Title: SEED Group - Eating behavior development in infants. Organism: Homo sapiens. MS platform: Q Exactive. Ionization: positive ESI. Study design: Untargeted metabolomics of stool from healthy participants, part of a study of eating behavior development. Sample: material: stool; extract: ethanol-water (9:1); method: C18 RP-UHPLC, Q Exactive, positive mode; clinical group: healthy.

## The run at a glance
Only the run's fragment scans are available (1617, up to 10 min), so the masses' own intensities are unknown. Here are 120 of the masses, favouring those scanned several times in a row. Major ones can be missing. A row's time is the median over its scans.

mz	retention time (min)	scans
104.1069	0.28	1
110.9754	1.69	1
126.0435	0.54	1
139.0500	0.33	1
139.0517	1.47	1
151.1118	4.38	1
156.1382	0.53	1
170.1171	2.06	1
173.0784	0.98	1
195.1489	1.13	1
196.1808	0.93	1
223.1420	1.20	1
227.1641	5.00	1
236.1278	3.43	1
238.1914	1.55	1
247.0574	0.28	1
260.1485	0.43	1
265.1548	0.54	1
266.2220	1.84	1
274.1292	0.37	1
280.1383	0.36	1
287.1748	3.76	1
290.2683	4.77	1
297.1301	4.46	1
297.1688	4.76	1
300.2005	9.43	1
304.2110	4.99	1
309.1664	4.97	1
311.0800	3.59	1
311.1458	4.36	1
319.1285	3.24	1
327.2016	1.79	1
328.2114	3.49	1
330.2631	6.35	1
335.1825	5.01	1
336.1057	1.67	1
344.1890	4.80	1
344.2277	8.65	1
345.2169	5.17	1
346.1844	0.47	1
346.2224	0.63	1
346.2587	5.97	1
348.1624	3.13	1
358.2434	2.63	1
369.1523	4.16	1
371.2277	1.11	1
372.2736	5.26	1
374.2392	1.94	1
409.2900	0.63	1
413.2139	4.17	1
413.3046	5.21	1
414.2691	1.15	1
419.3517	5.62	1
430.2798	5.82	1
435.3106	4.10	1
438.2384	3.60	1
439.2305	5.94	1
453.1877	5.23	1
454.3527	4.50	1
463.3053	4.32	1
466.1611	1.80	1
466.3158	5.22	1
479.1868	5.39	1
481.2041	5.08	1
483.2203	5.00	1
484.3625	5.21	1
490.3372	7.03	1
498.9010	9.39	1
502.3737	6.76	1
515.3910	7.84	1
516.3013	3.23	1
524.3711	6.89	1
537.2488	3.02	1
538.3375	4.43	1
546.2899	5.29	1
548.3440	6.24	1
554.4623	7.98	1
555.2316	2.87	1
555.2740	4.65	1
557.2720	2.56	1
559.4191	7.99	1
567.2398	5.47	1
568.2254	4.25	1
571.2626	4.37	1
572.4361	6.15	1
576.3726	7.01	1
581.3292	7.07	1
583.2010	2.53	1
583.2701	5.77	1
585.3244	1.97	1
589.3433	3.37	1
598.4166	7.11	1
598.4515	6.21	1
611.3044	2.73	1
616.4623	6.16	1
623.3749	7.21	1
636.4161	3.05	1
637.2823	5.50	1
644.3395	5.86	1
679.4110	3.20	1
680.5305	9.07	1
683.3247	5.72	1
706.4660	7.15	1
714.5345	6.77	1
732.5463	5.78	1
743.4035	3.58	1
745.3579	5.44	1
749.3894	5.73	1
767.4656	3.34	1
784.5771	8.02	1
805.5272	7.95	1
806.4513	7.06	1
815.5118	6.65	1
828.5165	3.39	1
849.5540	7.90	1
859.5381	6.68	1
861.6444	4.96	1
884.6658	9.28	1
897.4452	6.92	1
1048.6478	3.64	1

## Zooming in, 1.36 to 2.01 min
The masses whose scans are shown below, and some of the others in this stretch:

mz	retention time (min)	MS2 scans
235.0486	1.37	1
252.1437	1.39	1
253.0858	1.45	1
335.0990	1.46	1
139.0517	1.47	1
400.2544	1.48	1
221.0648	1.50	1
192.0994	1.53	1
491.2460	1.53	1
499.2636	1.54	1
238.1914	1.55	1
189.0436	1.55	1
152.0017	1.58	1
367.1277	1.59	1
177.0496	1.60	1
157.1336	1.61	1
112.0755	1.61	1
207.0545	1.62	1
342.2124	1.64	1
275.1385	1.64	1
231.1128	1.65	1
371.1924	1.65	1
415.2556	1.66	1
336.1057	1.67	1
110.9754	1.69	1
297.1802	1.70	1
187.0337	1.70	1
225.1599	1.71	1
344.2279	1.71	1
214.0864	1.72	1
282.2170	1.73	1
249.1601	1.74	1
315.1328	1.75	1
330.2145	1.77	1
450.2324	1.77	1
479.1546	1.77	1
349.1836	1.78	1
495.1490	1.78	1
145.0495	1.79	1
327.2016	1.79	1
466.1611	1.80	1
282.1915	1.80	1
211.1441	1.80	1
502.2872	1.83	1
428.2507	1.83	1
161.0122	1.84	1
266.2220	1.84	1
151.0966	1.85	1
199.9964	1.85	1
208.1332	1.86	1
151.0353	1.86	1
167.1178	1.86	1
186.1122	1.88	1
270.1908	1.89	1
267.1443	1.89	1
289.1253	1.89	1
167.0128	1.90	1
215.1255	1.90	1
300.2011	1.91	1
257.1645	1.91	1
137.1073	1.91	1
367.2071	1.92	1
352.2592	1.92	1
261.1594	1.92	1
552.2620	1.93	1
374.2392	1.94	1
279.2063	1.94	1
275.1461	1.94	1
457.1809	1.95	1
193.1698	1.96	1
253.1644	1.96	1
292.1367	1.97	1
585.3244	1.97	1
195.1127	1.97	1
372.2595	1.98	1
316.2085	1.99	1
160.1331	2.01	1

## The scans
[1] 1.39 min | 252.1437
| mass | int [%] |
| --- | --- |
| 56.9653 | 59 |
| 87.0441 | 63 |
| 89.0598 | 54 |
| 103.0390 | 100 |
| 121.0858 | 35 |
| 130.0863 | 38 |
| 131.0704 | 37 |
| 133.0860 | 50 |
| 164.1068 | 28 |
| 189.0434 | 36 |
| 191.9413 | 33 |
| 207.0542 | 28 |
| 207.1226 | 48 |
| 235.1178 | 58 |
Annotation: Composition C10H22NO6+; not identified further. Estimated probability 0.97.
Fragment ions: 87.0441 C4H7O2+ loss of C6H15NO4; 89.0598 C4H9O2+ loss of C6H13NO4; 103.0390 C4H7O3+ loss of C6H15NO3; 121.0858 C5H13O3+ loss of C5H9NO3; 131.0704 C6H11O3+ loss of C4H11NO3; 207.1226 C9H19O5+ loss of CH3NO; 235.1178 C10H19O6+ loss of NH3

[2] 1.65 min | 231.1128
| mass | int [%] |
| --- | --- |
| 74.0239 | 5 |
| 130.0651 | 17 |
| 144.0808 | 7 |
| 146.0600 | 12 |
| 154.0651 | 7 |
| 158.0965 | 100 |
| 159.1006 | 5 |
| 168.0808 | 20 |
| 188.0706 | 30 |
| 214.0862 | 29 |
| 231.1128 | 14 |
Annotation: Neutral formula C13H14N2O2 ([M+H]+); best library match Tetrahydroharman-3-carboxylic acid, SMILES CC1NC(C(=O)O)Cc2c1[nH]c1ccccc21. Compound class: Harmala alkaloids.
Fragment ions: 74.0239 C2H4NO2+ loss of C11H11N; 130.0651 C9H8N+ indolylmethyl (quinolinium); 144.0808 C10H10N+ loss of C3H5NO2; 146.0600 C9H8NO+ loss of C4H7NO; 154.0651 C11H8N+ loss of C2H7NO2; 158.0965 C11H12N+ loss of C2H3NO2; 168.0808 C12H10N+ loss of CH5NO2; 188.0706 C11H10NO2+ loss of C2H5N; 214.0862 C13H12NO2+ loss of NH3; 231.1128 precursor

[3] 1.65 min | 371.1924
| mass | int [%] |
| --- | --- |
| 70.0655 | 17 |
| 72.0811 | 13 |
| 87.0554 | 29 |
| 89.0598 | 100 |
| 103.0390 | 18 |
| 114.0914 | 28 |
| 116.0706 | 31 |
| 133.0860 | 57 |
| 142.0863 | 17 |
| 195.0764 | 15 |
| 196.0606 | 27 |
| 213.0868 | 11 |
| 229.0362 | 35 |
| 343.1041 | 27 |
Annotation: Ion C16H27N4O6+, likely [M+H]+ of C16H26N4O6; structure open. Estimated probability 0.96.
Fragment ions: 70.0655 C4H8N+; 72.0811 C4H10N+; 87.0554 C3H7N2O+; 89.0598 C4H9O2+; 103.0390 C4H7O3+; 114.0914 C6H12NO+; 116.0706 C5H10NO2+; 142.0863 C7H12NO2+; 195.0764 C9H11N2O3+ loss of C7H16N2O3; 196.0606 C9H10NO4+ loss of C7H17N3O2; 213.0868 C9H13N2O4+ loss of C7H14N2O2
Chance of each structure for C16H26N4O6 [M+H]+: CC(=O)NC(C(=O)NC(CC(N)=O)C(=O)N1CCCC1C(=O)O)C(C)C (in silico) 0.12; not listed 0.88

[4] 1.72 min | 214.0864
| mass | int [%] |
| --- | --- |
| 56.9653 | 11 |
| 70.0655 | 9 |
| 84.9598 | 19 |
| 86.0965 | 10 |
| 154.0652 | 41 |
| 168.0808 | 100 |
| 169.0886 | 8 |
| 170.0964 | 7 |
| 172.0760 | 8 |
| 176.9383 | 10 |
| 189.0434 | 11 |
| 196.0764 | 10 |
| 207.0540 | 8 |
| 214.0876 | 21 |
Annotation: Elutes with scan 2, and the two masses fit one molecule, C13H14N2O2, as [M+H]+ there and [M+H-NH3]+ here. That would make the ion C13H12NO2+.
Fragment ions: 154.0652 C11H8N+ loss of C2H4O2; 168.0808 C12H10N+ loss of CH2O2; 170.0964 C12H12N+ loss of CO2; 172.0760 C11H10NO+ loss of C2H2O; 196.0764 C13H10NO+ loss of H2O; 214.0876 precursor

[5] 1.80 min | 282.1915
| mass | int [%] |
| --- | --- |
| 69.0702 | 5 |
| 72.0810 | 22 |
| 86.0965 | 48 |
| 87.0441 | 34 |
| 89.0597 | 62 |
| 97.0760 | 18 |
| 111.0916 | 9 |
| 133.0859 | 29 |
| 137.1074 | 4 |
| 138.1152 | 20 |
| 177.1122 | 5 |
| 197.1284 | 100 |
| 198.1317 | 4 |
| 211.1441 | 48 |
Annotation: Composition C12H28NO6+; not identified further. Estimated probability 0.94.
Fragment ions: 69.0702 C5H9+; 87.0441 C4H7O2+; 89.0597 C4H9O2+ loss of C8H19NO4; 177.1122 C8H17O4+ loss of C4H11NO2

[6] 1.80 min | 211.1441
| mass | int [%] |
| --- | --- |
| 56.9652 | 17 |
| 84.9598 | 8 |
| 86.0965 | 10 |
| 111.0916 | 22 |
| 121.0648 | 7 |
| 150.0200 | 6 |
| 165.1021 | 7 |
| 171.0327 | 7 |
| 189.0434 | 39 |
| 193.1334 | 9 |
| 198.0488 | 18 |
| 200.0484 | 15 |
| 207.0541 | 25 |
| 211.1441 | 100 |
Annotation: Composition C11H19N2O2+; not identified further.

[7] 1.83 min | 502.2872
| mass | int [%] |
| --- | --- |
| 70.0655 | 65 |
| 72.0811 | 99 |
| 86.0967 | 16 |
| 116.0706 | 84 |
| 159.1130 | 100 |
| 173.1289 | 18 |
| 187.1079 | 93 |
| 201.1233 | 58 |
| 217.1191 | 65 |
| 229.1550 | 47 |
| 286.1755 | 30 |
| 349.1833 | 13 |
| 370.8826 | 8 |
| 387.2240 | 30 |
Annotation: Tentatively CC(C)C(NC(=O)C(N)CO)C(=O)NC(C(=O)NC(C(=O)N1CCCC1C(=O)O)C(C)O)C(C)C or a related isomer (C22H39N5O8, [M+H]+). Estimated probability 0.51. Likely class: Carboxylic acids and derivatives.
Fragment ions: 70.0655 C4H8N+; 72.0811 C4H10N+; 86.0967 C5H12N+; 116.0706 C5H10NO2+; 159.1130 C7H15N2O2+; 173.1289 C8H17N2O2+; 187.1079 C8H15N2O3+; 201.1233 C9H17N2O3+; 217.1191 C9H17N2O4+; 229.1550 C11H21N2O3+; 286.1755 C13H24N3O4+; 387.2240 C17H31N4O6+ loss of C5H9NO2
Chance of each structure for C22H39N5O8 [M+H]+: CC(C)C(NC(=O)C(N)CO)C(=O)NC(C(=O)NC(C(=O)N1CCCC1C(=O)O)C(C)O)C(C)C 0.15; not listed 0.85

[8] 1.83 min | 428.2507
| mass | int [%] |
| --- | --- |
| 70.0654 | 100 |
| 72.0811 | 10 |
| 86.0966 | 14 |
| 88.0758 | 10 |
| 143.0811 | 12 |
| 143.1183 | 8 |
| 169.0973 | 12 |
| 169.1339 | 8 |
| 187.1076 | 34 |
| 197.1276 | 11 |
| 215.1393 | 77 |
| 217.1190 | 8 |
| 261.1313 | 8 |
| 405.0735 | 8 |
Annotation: Ion C19H34N5O6+, likely [M+H]+ of C19H33N5O6; structure open. Estimated probability 0.92.
Fragment ions: 70.0654 C4H8N+; 72.0811 C4H10N+; 86.0966 C5H12N+; 88.0758 C4H10NO+; 143.0811 C6H11N2O2+; 143.1183 C7H15N2O+; 169.0973 C8H13N2O2+; 169.1339 C9H17N2O+; 187.1076 C8H15N2O3+; 197.1276 C10H17N2O2+; 215.1393 C10H19N2O3+; 217.1190 C9H17N2O4+
Chance of each structure for C19H33N5O6 [M+H]+: CC(C)C(NC(=O)C1CCCN1C(=O)C(NC(=O)C(N)CC(N)=O)C(C)C)C(=O)O (in silico) 0.08; CC(N)C(=O)NC(C)C(=O)NC(C)C(=O)N1CCCC1C(=O)NC(C(=O)O)C(C)C 0.05; not listed 0.87

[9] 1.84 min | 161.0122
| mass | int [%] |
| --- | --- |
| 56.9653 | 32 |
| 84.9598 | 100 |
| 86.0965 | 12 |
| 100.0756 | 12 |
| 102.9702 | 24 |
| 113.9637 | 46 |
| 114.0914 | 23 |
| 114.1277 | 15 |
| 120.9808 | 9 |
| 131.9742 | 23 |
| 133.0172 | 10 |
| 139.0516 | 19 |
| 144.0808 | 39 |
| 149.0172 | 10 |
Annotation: Likely calcium adduct ion: CaC4H9O4+. Estimated probability 0.72.

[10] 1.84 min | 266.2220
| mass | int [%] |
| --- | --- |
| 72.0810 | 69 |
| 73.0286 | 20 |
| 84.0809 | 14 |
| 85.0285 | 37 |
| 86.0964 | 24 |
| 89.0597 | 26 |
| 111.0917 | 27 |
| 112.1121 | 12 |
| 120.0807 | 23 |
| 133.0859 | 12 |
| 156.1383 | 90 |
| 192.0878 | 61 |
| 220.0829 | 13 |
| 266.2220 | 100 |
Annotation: Ion formula probably C15H28N3O+. Possibly formed in the source. Estimated probability 0.87.
Fragment ions: 72.0810 C4H10N+ loss of C11H18N2O; 84.0809 C5H10N+ loss of C10H18N2O; 86.0964 C5H12N+ loss of C10H16N2O; 111.0917 C6H11N2+ loss of C9H17NO; 112.1121 C7H14N+ loss of C8H14N2O; 120.0807 C8H10N+ loss of C7H18N2O; 156.1383 C9H18NO+ loss of C6H10N2; 266.2220 precursor

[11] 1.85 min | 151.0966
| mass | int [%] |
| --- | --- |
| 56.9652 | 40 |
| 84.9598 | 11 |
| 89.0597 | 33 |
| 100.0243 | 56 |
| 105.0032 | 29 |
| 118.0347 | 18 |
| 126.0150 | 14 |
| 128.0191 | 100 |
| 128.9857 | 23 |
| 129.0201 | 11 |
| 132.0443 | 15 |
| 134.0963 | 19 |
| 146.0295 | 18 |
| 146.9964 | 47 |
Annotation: Ion C6H15O4+, likely [M+H]+ of C6H14O4; structure open. Much of the strong signal is not assigned to this ion.

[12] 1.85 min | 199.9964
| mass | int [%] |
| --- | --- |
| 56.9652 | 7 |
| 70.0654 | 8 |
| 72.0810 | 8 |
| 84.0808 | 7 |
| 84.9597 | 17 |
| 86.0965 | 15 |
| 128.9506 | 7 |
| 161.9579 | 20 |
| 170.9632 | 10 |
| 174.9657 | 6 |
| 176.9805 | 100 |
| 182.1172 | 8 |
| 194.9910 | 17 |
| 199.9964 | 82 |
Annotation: Reads as inorganic or metal-containing ion. Estimated probability 0.80.

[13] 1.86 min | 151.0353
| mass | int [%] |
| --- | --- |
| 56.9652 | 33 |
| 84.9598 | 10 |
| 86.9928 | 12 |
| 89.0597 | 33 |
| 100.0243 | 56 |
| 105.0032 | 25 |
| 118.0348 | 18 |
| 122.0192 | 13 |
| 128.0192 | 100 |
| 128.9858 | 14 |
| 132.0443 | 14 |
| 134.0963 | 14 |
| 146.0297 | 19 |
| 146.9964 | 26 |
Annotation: Likely magnesium adduct ion: MgC5H7N2O2+. Estimated probability 0.79.

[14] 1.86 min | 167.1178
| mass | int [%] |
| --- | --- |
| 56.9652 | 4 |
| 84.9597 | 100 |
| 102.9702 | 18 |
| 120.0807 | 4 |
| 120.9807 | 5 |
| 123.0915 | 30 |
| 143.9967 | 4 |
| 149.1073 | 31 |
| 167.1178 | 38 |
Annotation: Ion formula probably C9H15N2O+. Possibly formed in the source. Much of the strong signal is not assigned to this ion.

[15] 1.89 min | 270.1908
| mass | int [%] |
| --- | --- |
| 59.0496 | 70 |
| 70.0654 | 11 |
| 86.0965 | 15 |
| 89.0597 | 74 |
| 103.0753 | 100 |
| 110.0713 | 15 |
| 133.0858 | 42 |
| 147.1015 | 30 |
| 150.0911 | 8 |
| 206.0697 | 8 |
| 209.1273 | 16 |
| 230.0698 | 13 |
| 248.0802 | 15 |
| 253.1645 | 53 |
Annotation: [M+NH4]+ of C11H24O6, probably 2,5,8,11,14-Pentaoxahexadecan-16-ol, COCCOCCOCCOCCOCCO. Estimated probability 0.88. Likely class: Organooxygen compounds.
Fragment ions: 59.0496 C3H7O+; 89.0597 C4H9O2+; 103.0753 C5H11O2+ from *CCOCCOC; 147.1015 C7H15O3+ from *CCOCCOCCOC; 253.1645 C11H25O6+ loss of NH3
Chance of each structure for C11H24O6 [M+NH4]+: 2,5,8,11,14-Pentaoxahexadecan-16-ol, COCCOCCOCCOCCOCCO 0.88; not listed 0.12

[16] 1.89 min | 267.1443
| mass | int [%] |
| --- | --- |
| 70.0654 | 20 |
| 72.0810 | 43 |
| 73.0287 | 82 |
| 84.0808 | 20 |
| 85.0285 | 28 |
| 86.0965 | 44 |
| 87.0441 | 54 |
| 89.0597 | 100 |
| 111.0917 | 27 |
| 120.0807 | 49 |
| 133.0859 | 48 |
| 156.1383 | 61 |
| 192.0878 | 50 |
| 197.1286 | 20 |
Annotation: Small ions: 156.1383 C9H18NO+, 120.0807 C8H10N+, 111.0917 C6H11N2+, 89.0597 C4H9O2+, 87.0441 C4H7O2+, 86.0965 C5H12N+, 84.0808 C5H10N+, 73.0287 C3H5O2+, 72.0810 C4H10N+, 70.0654 C4H8N+. Commonly read as 120.0807 (phenylalanine immonium), 89.0597 (polyethylene glycol unit), 86.0965 (leucine or isoleucine immonium), though other structures fit. Ranked ion formulas (unconfirmed): C12H19N4O3+ 0.09. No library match.

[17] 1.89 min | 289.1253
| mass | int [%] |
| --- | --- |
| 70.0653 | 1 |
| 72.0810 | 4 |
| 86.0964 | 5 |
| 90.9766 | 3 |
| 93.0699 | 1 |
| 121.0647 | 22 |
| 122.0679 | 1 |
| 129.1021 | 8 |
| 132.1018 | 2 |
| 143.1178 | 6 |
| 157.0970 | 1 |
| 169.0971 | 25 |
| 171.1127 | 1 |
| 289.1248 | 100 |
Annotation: Small ions: 171.1127 C8H15N2O2+, 169.0971 C8H13N2O2+, 157.0970 C7H13N2O2+, 143.1178 C7H15N2O+, 132.1018 C6H14NO2+, 129.1021 C6H13N2O+, 121.0647 C8H9O+, 93.0699 C7H9+, 86.0964 C5H12N+, 72.0810 C4H10N+. Commonly read as 86.0964 (leucine or isoleucine immonium), though other structures fit. Ranked ion formulas (unconfirmed): C9H17N6O5+ 0.15. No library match.

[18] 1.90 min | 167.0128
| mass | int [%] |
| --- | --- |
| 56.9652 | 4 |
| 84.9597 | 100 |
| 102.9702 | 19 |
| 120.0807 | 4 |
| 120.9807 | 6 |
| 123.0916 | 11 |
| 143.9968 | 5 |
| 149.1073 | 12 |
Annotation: Reads as inorganic or metal-containing ion. Estimated probability 0.80.

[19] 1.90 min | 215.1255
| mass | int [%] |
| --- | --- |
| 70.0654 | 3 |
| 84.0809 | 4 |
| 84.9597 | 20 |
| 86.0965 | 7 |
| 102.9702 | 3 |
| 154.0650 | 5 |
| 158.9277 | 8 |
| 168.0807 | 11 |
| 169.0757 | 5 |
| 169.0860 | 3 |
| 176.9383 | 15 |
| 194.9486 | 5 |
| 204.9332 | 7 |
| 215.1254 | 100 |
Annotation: Reads as inorganic or metal-containing ion. A better scan would help confirm this. Estimated probability 0.78.

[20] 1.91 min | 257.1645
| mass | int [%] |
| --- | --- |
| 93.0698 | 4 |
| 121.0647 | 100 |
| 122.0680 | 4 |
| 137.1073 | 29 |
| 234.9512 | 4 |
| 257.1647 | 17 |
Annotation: Composition C16H21N2O+; not identified further. Estimated probability 1.00.
Fragment ions: 93.0698 C7H9+ loss of C9H12N2O; 121.0647 C8H9O+ loss of C8H12N2; 137.1073 C8H13N2+ loss of C8H8O; 257.1647 precursor

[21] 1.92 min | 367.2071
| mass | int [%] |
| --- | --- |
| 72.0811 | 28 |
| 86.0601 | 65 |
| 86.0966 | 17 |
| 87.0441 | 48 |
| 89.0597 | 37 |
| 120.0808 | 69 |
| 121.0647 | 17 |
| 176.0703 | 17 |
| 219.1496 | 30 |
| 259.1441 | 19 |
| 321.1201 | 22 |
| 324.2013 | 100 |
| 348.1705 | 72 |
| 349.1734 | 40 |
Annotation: Ion formula probably C18H28N3O5+. What was isolated is the M+1 isotope of that ion. Estimated probability 0.59.

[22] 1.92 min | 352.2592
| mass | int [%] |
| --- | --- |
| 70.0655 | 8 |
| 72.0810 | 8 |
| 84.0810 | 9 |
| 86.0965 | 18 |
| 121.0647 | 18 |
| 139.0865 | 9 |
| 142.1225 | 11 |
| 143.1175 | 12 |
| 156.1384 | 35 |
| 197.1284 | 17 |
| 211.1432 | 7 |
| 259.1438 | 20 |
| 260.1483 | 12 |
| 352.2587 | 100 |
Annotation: Ion formula probably C19H34N3O3+. Estimated probability 0.70.
Fragment ions: 70.0655 C4H8N+; 72.0810 C4H10N+; 84.0810 C5H10N+; 86.0965 C5H12N+; 121.0647 C8H9O+; 139.0865 C7H11N2O+; 142.1225 C8H16NO+; 143.1175 C7H15N2O+; 156.1384 C9H18NO+ loss of C10H16N2O2; 197.1284 C10H17N2O2+ loss of C9H17NO; 211.1432 C11H19N2O2+ loss of C8H15NO; 352.2587 precursor

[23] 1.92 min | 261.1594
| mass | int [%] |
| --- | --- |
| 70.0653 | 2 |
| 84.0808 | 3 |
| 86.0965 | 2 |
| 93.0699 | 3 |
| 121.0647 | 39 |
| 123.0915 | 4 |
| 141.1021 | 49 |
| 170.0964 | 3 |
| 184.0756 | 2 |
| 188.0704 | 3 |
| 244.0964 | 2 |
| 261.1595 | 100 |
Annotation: Ion C15H21N2O2+, likely [M+H]+ of C15H20N2O2; structure open. Estimated probability 0.75.
Fragment ions: 70.0653 C4H8N+ loss of C11H13NO2; 84.0808 C5H10N+ loss of C10H11NO2; 93.0699 C7H9+ loss of C8H12N2O2; 121.0647 C8H9O+ loss of C7H12N2O; 123.0915 C7H11N2+ loss of C8H10O2; 141.1021 C7H13N2O+ loss of C8H8O; 170.0964 C12H12N+ loss of C3H9NO2; 188.0704 C11H10NO2+ loss of C4H11N; 261.1595 precursor

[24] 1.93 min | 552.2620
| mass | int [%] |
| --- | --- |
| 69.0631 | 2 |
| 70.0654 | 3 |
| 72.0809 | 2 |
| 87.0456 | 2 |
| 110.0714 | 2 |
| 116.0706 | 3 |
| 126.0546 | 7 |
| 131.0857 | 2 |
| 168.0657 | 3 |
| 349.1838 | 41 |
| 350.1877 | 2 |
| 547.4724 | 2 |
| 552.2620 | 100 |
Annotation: Mass differences fit C8H13NO5 to 349.1838. Small ions: 168.0657 C8H10NO3+, 131.0857 C10H11+, 116.0706 C5H10NO2+, 70.0654 C4H8N+. Formula: undetermined. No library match.

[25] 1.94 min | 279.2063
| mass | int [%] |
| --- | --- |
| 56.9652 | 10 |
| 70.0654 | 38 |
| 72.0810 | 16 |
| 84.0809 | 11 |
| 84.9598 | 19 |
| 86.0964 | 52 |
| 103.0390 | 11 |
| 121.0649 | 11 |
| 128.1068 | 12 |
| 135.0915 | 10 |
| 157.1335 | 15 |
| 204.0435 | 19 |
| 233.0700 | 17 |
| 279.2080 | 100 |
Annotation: Ion formula probably C16H27N2O2+. Estimated probability 0.72.
Fragment ions: 70.0654 C4H8N+; 72.0810 C4H10N+; 84.0809 C5H10N+ loss of C11H17NO2; 86.0964 C5H12N+ loss of C11H15NO2; 121.0649 C8H9O+ loss of C8H18N2O; 128.1068 C7H14NO+ loss of C9H13NO; 135.0915 C8H11N2+ loss of C8H16O2; 157.1335 C8H17N2O+ loss of C8H10O; 279.2080 precursor

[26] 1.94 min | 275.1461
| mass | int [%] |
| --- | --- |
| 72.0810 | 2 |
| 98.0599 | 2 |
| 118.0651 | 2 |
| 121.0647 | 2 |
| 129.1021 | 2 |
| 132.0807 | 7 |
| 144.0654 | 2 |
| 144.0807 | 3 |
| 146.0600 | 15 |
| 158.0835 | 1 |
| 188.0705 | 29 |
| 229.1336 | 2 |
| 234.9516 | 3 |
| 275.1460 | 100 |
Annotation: Comes out with scan 15, and the two masses fit one molecule, C11H24O6, as [M+NH4]+ there and [M+Na]+ here. The ion is then C11H24NaO6+.

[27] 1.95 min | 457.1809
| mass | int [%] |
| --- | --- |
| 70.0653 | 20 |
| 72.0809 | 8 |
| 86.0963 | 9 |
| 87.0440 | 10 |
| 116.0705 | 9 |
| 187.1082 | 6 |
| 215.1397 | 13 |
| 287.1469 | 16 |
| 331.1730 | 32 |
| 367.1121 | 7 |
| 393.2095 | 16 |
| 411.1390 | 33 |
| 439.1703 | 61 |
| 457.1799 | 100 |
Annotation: Mass differences fit H2O to 439.1703, C2H6O to 411.1390. Small ions: 116.0705 C5H10NO2+, 87.0440 C4H7O2+, 86.0963 C5H12N+, 72.0809 C4H10N+, 70.0653 C4H8N+. Commonly read as 86.0963 (leucine or isoleucine immonium), 70.0653 (proline immonium), though other structures fit. Formula: undetermined. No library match.

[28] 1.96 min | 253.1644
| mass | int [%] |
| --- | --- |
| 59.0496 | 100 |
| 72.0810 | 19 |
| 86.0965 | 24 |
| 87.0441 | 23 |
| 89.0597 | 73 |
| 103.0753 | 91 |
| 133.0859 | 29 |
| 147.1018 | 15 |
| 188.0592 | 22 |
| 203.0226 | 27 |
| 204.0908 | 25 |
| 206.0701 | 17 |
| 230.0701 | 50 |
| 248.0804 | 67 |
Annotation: Elutes with scan 15, and the two masses fit one molecule, C11H24O6, as [M+NH4]+ there and [M+H]+ here. Going by this scan only: Small ions: 147.1018 C7H15O3+, 103.0753 C5H11O2+, 89.0597 C4H9O2+, 86.0965 C5H12N+, 72.0810 C4H10N+, 59.0496 C3H7O+. Commonly read as 89.0597 (polyethylene glycol unit), 86.0965 (leucine or isoleucine immonium), though other structures fit. Formula: undetermined. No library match.

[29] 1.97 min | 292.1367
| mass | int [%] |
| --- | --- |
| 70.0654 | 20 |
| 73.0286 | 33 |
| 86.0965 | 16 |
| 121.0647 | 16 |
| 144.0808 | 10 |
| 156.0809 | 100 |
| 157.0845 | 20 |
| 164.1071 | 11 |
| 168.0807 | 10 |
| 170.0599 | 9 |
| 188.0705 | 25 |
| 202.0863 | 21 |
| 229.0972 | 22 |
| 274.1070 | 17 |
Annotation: Ion formula probably C16H22NO2S+. Estimated probability 0.57.
Fragment ions: 70.0654 C4H8N+; 73.0286 C3H5O2+; 86.0965 C5H12N+; 121.0647 C8H9O+ loss of C8H13NOS; 144.0808 C10H10N+ loss of C6H12O2S; 156.0809 C11H10N+ loss of C5H12O2S; 164.1071 C10H14NO+ loss of C6H8OS; 168.0807 C12H10N+; 170.0599 C11H8NO+; 188.0705 C11H10NO2+ loss of C5H12S; 202.0863 C12H12NO2+ loss of C4H10S

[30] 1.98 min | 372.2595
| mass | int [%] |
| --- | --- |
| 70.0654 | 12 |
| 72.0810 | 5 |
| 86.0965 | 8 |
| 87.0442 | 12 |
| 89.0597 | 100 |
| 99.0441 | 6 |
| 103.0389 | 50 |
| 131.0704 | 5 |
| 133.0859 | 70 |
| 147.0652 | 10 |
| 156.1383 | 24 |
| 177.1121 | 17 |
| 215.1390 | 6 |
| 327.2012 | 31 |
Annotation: Ion formula probably C16H38NO8+. Estimated probability 0.83.
Fragment ions: 87.0442 C4H7O2+; 89.0597 C4H9O2+; 99.0441 C5H7O2+; 103.0389 C4H7O3+; 131.0704 C6H11O3+; 147.0652 C6H11O4+; 156.1383 C9H18NO+; 177.1121 C8H17O4+; 327.2012 C14H31O8+ loss of C2H7N

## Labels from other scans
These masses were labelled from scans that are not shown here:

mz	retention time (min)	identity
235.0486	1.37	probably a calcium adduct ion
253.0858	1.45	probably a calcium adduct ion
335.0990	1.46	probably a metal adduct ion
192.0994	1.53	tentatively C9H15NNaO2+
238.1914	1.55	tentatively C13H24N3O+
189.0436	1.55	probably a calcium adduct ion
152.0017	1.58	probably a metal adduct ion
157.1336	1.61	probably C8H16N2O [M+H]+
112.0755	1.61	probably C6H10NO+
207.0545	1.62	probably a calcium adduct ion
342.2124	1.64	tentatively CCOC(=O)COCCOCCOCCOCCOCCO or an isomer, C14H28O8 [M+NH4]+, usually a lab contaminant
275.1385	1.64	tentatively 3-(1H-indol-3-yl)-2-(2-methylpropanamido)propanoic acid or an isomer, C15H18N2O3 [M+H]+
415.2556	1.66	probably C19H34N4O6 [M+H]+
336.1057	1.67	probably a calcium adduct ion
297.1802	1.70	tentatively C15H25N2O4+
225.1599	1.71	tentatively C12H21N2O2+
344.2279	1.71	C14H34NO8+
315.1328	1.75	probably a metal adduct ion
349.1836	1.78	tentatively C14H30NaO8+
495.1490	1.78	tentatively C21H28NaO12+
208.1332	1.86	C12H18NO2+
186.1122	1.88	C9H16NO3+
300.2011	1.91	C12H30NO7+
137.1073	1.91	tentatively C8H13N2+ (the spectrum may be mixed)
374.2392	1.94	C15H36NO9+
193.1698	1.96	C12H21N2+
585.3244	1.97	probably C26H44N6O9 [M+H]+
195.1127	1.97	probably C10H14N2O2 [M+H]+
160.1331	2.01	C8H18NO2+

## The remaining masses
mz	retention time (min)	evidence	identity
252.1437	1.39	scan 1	C10H22NO6+
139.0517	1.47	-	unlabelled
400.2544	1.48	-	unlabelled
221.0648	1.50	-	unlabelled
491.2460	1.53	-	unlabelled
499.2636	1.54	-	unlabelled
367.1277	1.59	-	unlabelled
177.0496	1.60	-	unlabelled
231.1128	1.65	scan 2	putatively Tetrahydroharman-3-carboxylic acid, C13H14N2O2 [M+H]+
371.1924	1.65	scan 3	probably C16H26N4O6 [M+H]+
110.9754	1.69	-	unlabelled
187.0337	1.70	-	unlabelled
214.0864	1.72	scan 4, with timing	probably [M+H-NH3]+ of the molecule that gives 231.1128 (putatively Tetrahydroharman-3-carboxylic acid)
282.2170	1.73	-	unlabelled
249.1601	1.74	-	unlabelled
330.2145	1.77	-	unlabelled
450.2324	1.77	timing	probably [M+Na]+ of the molecule that gives 428.2507 (C19H33N5O6)
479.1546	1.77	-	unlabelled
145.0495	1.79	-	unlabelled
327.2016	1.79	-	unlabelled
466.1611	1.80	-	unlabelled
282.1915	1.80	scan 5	C12H28NO6+
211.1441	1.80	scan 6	probably C11H19N2O2+
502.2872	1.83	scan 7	tentatively CC(C)C(NC(=O)C(N)CO)C(=O)NC(C(=O)NC(C(=O)N1CCCC1C(=O)O)C(C)O)C(C)C or an isomer, C22H39N5O8 [M+H]+
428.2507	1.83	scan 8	probably C19H33N5O6 [M+H]+
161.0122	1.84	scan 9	probably a calcium adduct ion
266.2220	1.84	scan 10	tentatively C15H28N3O+
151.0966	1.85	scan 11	probably C6H14O4 [M+H]+ (the spectrum may be mixed)
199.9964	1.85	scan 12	probably an inorganic or metal-containing ion
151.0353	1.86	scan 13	probably a magnesium adduct ion
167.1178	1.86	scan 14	tentatively C9H15N2O+ (the spectrum may be mixed)
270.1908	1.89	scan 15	likely 2,5,8,11,14-Pentaoxahexadecan-16-ol, C11H24O6 [M+NH4]+, usually a lab contaminant
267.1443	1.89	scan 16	unlabelled
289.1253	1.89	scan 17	unlabelled
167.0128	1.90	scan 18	probably an inorganic or metal-containing ion
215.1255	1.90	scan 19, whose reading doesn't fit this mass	unlabelled
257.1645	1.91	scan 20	C16H21N2O+
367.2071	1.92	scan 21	perhaps an isotope peak of C18H28N3O5+
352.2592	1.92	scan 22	tentatively C19H34N3O3+
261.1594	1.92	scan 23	probably C15H20N2O2 [M+H]+
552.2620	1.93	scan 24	unlabelled
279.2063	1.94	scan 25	tentatively C16H27N2O2+
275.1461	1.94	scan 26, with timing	probably [M+Na]+ of the molecule that gives 270.1908 (likely 2,5,8,11,14-Pentaoxahexadecan-16-ol), usually a lab contaminant
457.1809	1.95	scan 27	unlabelled
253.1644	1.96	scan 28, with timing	probably [M+H]+ of the molecule that gives 270.1908 (likely 2,5,8,11,14-Pentaoxahexadecan-16-ol), usually a lab contaminant
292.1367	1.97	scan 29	tentatively C16H22NO2S+
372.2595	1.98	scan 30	tentatively C16H38NO8+
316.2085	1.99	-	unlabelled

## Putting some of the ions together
- At 1.65 min, 2 masses probably come from one molecule, putatively Tetrahydroharman-3-carboxylic acid (C13H14N2O2): 231.1128 [M+H]+ and 214.0864 [M+H-NH3]+.
- At 1.83 min, 2 masses probably come from one molecule, C19H33N5O6: 428.2507 [M+H]+ and 450.2324 [M+Na]+.
- At 1.89 min, 3 masses probably come from one molecule, likely 2,5,8,11,14-Pentaoxahexadecan-16-ol (C11H24O6), usually a lab contaminant: 270.1908 [M+NH4]+, 253.1644 [M+H]+ and 275.1461 [M+Na]+.